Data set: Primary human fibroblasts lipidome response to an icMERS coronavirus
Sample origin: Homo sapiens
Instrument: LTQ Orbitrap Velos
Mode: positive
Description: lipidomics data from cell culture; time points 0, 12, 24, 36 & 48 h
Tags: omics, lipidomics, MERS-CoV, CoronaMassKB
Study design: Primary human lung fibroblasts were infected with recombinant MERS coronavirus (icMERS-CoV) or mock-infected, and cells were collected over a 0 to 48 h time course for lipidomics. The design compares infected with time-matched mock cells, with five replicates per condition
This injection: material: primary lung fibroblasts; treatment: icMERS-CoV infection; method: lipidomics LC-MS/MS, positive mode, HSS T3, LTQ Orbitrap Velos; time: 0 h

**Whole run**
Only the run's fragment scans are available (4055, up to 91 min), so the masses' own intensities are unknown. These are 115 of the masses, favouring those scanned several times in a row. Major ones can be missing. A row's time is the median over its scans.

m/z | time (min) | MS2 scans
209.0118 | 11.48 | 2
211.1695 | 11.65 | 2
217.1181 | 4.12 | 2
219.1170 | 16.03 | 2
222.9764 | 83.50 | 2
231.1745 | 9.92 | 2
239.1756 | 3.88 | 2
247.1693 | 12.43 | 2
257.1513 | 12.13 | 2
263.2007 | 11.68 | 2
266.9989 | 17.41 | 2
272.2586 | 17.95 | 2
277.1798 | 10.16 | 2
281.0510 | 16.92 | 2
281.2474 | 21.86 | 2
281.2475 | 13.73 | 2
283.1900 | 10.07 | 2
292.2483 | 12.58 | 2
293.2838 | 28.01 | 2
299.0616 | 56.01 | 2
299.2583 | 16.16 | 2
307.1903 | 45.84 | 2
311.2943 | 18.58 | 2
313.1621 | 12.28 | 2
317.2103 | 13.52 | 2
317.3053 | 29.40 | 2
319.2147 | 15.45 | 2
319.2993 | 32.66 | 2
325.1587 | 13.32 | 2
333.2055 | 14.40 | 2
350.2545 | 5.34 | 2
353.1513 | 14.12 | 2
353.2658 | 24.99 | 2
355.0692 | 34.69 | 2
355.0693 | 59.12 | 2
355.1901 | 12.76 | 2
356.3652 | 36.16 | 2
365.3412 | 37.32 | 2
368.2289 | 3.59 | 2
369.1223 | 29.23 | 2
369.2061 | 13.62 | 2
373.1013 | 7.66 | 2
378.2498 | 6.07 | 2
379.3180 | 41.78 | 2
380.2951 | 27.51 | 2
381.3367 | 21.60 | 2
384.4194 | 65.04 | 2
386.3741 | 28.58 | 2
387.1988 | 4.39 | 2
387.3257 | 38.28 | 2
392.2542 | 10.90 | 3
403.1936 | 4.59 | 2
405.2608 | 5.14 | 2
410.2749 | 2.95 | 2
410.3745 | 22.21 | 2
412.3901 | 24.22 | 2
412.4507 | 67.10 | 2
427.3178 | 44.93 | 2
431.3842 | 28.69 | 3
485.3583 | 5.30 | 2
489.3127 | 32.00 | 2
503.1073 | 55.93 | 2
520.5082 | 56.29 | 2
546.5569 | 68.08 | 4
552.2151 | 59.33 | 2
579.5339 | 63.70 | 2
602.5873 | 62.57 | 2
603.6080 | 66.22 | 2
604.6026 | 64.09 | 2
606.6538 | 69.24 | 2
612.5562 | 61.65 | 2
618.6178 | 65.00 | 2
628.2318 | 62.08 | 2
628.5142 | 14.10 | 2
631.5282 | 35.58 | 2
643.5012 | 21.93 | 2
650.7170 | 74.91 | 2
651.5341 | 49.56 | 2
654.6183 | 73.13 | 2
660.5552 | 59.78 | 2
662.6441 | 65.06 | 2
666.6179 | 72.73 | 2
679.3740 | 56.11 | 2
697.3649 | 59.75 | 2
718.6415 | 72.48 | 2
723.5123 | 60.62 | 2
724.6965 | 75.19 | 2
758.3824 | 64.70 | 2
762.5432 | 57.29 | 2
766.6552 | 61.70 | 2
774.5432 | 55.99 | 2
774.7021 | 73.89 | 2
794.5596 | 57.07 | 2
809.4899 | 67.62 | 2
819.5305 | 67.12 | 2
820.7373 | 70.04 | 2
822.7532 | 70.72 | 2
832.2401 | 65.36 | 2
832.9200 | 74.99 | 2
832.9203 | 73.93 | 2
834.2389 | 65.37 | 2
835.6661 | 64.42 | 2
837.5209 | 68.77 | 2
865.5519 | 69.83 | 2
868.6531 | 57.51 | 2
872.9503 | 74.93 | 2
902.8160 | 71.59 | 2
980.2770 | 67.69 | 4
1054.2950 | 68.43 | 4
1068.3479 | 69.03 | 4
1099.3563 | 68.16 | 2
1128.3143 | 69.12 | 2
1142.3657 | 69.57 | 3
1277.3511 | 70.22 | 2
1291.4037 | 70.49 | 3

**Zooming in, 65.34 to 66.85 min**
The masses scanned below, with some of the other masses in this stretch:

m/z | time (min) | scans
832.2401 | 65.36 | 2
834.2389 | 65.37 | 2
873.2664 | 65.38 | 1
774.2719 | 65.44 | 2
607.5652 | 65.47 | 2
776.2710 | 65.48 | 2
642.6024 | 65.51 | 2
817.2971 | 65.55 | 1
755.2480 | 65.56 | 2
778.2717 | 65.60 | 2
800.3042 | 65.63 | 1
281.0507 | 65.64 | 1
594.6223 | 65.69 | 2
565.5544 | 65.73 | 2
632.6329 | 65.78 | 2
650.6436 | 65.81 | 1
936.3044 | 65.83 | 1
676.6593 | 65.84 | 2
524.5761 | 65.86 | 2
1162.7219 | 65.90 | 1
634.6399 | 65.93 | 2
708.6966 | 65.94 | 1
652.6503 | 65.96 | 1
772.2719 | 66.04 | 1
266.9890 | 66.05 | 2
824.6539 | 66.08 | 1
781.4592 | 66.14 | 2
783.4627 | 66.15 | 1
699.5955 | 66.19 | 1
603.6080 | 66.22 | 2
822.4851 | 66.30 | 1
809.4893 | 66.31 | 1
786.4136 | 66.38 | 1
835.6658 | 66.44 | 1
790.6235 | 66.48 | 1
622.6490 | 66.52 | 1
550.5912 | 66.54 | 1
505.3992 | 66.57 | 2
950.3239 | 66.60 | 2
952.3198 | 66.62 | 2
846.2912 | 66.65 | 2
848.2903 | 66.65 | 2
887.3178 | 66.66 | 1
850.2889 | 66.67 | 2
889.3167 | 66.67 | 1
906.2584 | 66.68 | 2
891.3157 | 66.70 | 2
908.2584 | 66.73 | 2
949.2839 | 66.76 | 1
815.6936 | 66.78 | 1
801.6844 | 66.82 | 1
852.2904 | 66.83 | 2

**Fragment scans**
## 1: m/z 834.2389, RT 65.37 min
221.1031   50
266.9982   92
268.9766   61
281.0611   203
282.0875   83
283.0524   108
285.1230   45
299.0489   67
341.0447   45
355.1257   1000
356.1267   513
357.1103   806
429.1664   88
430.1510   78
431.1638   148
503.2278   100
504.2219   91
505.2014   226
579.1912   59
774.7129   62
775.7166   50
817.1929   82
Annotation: Likely siloxane background ion. A better scan would help confirm this. Estimated probability 0.93.

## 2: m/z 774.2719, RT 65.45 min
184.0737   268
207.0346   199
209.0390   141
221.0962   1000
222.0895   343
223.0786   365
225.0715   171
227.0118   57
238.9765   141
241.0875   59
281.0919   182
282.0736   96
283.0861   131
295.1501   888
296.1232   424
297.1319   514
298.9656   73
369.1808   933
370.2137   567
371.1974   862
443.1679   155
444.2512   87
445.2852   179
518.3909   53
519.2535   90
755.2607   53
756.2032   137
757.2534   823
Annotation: Likely siloxane background ion. A better scan would help confirm this. Estimated probability 0.93.

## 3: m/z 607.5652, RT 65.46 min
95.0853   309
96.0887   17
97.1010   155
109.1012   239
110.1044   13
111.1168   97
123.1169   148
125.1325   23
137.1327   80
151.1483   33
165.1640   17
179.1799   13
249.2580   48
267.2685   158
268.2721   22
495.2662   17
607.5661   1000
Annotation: Ion formula C39H75O4+; adduct and structure open. Estimated probability 1.00. Class: Glycerolipids.
Peak assignments: 607.5661 C39H75O4+ precursor; 267.2685 C18H35O+; 249.2580 C18H33+; 179.1799 C13H23+; 165.1640 C12H21+; 151.1483 C11H19+; 137.1327 C10H17+; 125.1325 C9H17+; 123.1169 C9H15+; 111.1168 C8H15+; 109.1012 C8H13+; 97.1010 C7H13+; 95.0853 C7H11+

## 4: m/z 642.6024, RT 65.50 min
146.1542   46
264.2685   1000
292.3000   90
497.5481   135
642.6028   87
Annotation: Probably Cer 39:0;O4, C39H79NO5, as [M+H]+. Estimated probability 0.84.
Peak assignments: 642.6028 C39H80NO5+ precursor; 292.3000 C20H38N+; 264.2685 C18H34N+; 146.1542 C8H20NO+

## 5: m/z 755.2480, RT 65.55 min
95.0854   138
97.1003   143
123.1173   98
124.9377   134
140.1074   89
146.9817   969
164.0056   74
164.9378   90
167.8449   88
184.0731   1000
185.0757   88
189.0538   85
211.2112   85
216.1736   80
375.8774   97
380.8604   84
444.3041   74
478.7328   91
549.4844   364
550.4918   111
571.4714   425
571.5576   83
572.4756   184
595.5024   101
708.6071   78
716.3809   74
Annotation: By mass alone: 140.1074 C8H14NO+, 123.1173 C9H15+, 95.0854 C7H11+.

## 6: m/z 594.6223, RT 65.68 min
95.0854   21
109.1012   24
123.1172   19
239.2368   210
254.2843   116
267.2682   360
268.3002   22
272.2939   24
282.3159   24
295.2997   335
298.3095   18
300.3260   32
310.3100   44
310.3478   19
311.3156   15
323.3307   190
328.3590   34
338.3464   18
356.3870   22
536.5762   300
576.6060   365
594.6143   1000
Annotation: By mass alone: 123.1172 C9H15+, 109.1012 C8H13+, 95.0854 C7H11+.

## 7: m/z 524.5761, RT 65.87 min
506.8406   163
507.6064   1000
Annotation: Best ion formula, uncertain: C35H74NO+. Some main peaks are unassigned, so the spectrum may be mixed.

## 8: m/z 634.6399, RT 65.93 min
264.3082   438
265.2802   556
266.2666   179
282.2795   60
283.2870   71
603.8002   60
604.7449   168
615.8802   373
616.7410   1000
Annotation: Likely inorganic or metal-containing ion. A better scan would help confirm this. Estimated probability 0.78.

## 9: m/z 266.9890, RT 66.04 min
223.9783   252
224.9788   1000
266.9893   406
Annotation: Likely inorganic or metal-containing ion. Estimated probability 0.80.

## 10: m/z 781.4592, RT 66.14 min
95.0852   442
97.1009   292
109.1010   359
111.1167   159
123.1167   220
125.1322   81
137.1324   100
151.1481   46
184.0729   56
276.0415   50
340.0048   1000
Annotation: By mass alone: 137.1324 C10H17+, 125.1322 C9H17+, 123.1167 C9H15+, 111.1167 C8H15+, 109.1010 C8H13+, 97.1009 C7H13+, 95.0852 C7H11+.

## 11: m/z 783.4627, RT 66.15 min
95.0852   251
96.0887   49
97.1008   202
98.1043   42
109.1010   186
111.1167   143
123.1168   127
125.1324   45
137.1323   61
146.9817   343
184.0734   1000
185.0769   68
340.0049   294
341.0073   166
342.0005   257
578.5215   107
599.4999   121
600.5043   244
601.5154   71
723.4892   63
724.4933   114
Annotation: By mass alone: 137.1323 C10H17+, 123.1168 C9H15+, 111.1167 C8H15+, 109.1010 C8H13+, 97.1008 C7H13+, 95.0852 C7H11+.

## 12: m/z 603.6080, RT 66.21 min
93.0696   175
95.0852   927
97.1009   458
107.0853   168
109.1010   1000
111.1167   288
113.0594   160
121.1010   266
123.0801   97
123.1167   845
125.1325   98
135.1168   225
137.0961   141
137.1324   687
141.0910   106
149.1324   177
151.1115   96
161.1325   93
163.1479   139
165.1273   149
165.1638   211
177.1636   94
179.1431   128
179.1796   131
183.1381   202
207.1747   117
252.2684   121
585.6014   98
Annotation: Ranked ion formulas (unconfirmed): C41H79O2+ 0.89. Under C41H79O2+: fragment formulas: 207.1747 C14H23O+, 183.1381 C11H19O2+, 179.1796 C13H23+, 179.1431 C12H19O+, 177.1636 C13H21+, 165.1638 C12H21+, 165.1273 C11H17O+, 163.1479 C12H19+, 161.1325 C12H17+, 151.1115 C10H15O+, 149.1324 C11H17+, 141.0910 C8H13O2+, 137.1324 C10H17+, 137.0961 C9H13O+, 135.1168 C10H15+, 125.1325 C9H17+, 123.1167 C9H15+, 123.0801 C8H11O+, 121.1010 C9H13+, 113.0594 C6H9O2+, 111.1167 C8H15+, 109.1010 C8H13+, 107.0853 C8H11+, 97.1009 C7H13+, 95.0852 C7H11+, 93.0696 C7H9+.

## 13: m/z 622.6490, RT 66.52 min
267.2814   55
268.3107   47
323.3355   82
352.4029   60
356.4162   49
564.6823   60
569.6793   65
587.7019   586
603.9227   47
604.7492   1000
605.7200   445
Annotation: Ion formula C41H84NO2+; adduct and structure open. A better scan would help confirm this.

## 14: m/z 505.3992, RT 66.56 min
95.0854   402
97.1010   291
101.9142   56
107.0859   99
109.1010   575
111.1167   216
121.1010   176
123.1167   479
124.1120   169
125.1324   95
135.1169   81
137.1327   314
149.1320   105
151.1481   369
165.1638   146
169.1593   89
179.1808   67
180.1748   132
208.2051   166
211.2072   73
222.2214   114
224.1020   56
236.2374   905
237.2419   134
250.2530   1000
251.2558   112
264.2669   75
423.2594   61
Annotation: Ranked ion formulas (unconfirmed): C30H53N2O4+ 0.79. Top candidate: [M+H]+ of C30H52N2O4. Under C30H53N2O4+: assigned product ions: 250.2530 C17H32N+, 236.2374 C16H30N+, 222.2214 C15H28N+, 208.2051 C14H26N+, 180.1748 C12H22N+, 169.1593 C11H21O+, 165.1638 C12H21+, 151.1481 C11H19+, 149.1320 C11H17+, 137.1327 C10H17+, 135.1169 C10H15+, 125.1324 C9H17+, 124.1120 C8H14N+, 123.1167 C9H15+, 121.1010 C9H13+, 111.1167 C8H15+, 109.1010 C8H13+, 107.0859 C8H11+, 97.1010 C7H13+, 95.0854 C7H11+.

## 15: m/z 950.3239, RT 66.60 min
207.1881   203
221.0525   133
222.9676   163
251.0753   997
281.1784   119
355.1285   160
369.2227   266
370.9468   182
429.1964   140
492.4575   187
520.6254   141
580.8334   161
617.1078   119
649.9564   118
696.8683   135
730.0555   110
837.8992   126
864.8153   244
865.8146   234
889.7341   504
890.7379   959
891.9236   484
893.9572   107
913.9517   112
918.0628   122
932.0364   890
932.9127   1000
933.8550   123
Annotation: Likely siloxane background ion. A better scan would help confirm this. Estimated probability 0.93.

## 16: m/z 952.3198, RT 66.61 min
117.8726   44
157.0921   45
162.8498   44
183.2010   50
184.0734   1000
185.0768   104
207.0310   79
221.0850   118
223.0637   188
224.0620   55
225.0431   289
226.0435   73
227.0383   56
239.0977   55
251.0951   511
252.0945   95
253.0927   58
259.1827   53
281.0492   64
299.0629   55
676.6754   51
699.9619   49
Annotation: Likely siloxane background ion. Estimated probability 0.95.

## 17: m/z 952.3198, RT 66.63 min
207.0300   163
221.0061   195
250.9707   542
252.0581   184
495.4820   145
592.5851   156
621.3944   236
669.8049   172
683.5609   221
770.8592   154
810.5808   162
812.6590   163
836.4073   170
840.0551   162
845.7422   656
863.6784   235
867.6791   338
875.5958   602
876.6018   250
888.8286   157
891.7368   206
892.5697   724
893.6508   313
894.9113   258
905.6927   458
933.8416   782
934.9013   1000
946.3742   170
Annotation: Likely siloxane background ion. A better scan would help confirm this. Estimated probability 0.93.

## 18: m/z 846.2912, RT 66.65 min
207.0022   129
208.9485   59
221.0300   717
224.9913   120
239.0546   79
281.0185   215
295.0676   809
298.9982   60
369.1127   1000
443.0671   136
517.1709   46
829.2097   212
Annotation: Likely siloxane background ion. A better scan would help confirm this. Estimated probability 0.93.

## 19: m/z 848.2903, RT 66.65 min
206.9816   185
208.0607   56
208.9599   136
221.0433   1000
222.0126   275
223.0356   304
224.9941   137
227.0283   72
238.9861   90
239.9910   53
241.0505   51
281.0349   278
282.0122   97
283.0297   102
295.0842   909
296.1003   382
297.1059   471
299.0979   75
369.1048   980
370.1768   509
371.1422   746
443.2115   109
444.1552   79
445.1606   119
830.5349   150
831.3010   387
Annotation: Likely siloxane background ion. A better scan would help confirm this. Estimated probability 0.93.

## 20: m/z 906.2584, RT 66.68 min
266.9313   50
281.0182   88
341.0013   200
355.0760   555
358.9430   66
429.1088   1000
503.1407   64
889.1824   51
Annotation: Likely siloxane background ion. A better scan would help confirm this. Estimated probability 0.93.

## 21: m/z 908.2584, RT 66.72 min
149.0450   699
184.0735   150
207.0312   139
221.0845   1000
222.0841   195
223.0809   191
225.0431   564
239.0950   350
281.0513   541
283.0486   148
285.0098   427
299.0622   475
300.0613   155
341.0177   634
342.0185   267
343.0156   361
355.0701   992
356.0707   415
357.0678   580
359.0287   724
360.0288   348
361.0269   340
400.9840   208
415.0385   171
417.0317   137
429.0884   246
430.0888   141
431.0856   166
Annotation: Not annotated.

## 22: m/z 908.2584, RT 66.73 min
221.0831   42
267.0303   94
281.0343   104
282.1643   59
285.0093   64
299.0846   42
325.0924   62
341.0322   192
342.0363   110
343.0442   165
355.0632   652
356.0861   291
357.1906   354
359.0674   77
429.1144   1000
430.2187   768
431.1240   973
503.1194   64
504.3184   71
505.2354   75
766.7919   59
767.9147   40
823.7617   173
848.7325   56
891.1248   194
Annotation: Likely siloxane background ion. A better scan would help confirm this. Estimated probability 0.93.

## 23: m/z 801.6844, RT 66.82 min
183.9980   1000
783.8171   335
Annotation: Best ion formula, uncertain: C46H94N2O6P+. A better scan would help confirm this. Some main peaks are unassigned, so the spectrum may be mixed.

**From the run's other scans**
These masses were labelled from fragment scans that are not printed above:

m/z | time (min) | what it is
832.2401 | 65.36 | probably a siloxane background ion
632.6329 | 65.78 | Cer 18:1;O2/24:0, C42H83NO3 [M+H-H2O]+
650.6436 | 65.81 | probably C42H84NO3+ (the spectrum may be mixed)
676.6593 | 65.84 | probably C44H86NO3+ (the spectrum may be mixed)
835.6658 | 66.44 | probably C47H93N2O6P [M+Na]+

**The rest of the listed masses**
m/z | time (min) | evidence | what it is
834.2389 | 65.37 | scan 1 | probably a siloxane background ion
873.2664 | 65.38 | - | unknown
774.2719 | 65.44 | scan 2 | probably a siloxane background ion
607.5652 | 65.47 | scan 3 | C39H75O4+
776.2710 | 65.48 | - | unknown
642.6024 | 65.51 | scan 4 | likely Cer 39:0;O4, C39H79NO5 [M+H]+
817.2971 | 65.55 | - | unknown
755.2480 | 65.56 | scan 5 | unknown
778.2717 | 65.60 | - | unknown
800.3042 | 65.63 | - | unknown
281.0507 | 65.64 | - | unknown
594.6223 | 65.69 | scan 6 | unknown
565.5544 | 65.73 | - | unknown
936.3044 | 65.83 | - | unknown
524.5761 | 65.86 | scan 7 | tentatively C35H74NO+ (the spectrum may be mixed)
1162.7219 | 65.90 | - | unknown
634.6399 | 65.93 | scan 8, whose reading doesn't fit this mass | unknown
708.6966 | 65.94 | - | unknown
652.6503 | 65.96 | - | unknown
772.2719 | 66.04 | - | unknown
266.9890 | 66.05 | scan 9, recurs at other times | probably an inorganic or metal-containing ion (perhaps background, or a peak's tail)
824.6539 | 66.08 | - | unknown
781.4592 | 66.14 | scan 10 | unknown
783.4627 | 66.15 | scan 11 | unknown
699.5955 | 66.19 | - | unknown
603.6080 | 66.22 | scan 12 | unknown
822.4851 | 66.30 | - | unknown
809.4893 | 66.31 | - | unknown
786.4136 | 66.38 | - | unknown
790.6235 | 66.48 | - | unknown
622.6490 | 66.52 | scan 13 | probably C41H84NO2+
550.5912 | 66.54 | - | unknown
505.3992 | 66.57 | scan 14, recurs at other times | unknown (perhaps background, or a peak's tail)
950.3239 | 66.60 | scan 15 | probably a siloxane background ion
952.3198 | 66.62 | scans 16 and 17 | probably a siloxane background ion
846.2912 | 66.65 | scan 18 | probably a siloxane background ion
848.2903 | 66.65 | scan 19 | probably a siloxane background ion
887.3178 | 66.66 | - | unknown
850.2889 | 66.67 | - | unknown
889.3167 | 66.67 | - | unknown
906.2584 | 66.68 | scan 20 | probably a siloxane background ion
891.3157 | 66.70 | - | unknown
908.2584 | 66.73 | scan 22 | probably a siloxane background ion
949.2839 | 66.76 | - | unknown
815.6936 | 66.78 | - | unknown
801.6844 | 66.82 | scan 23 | tentatively C46H94N2O6P+ (the spectrum may be mixed)
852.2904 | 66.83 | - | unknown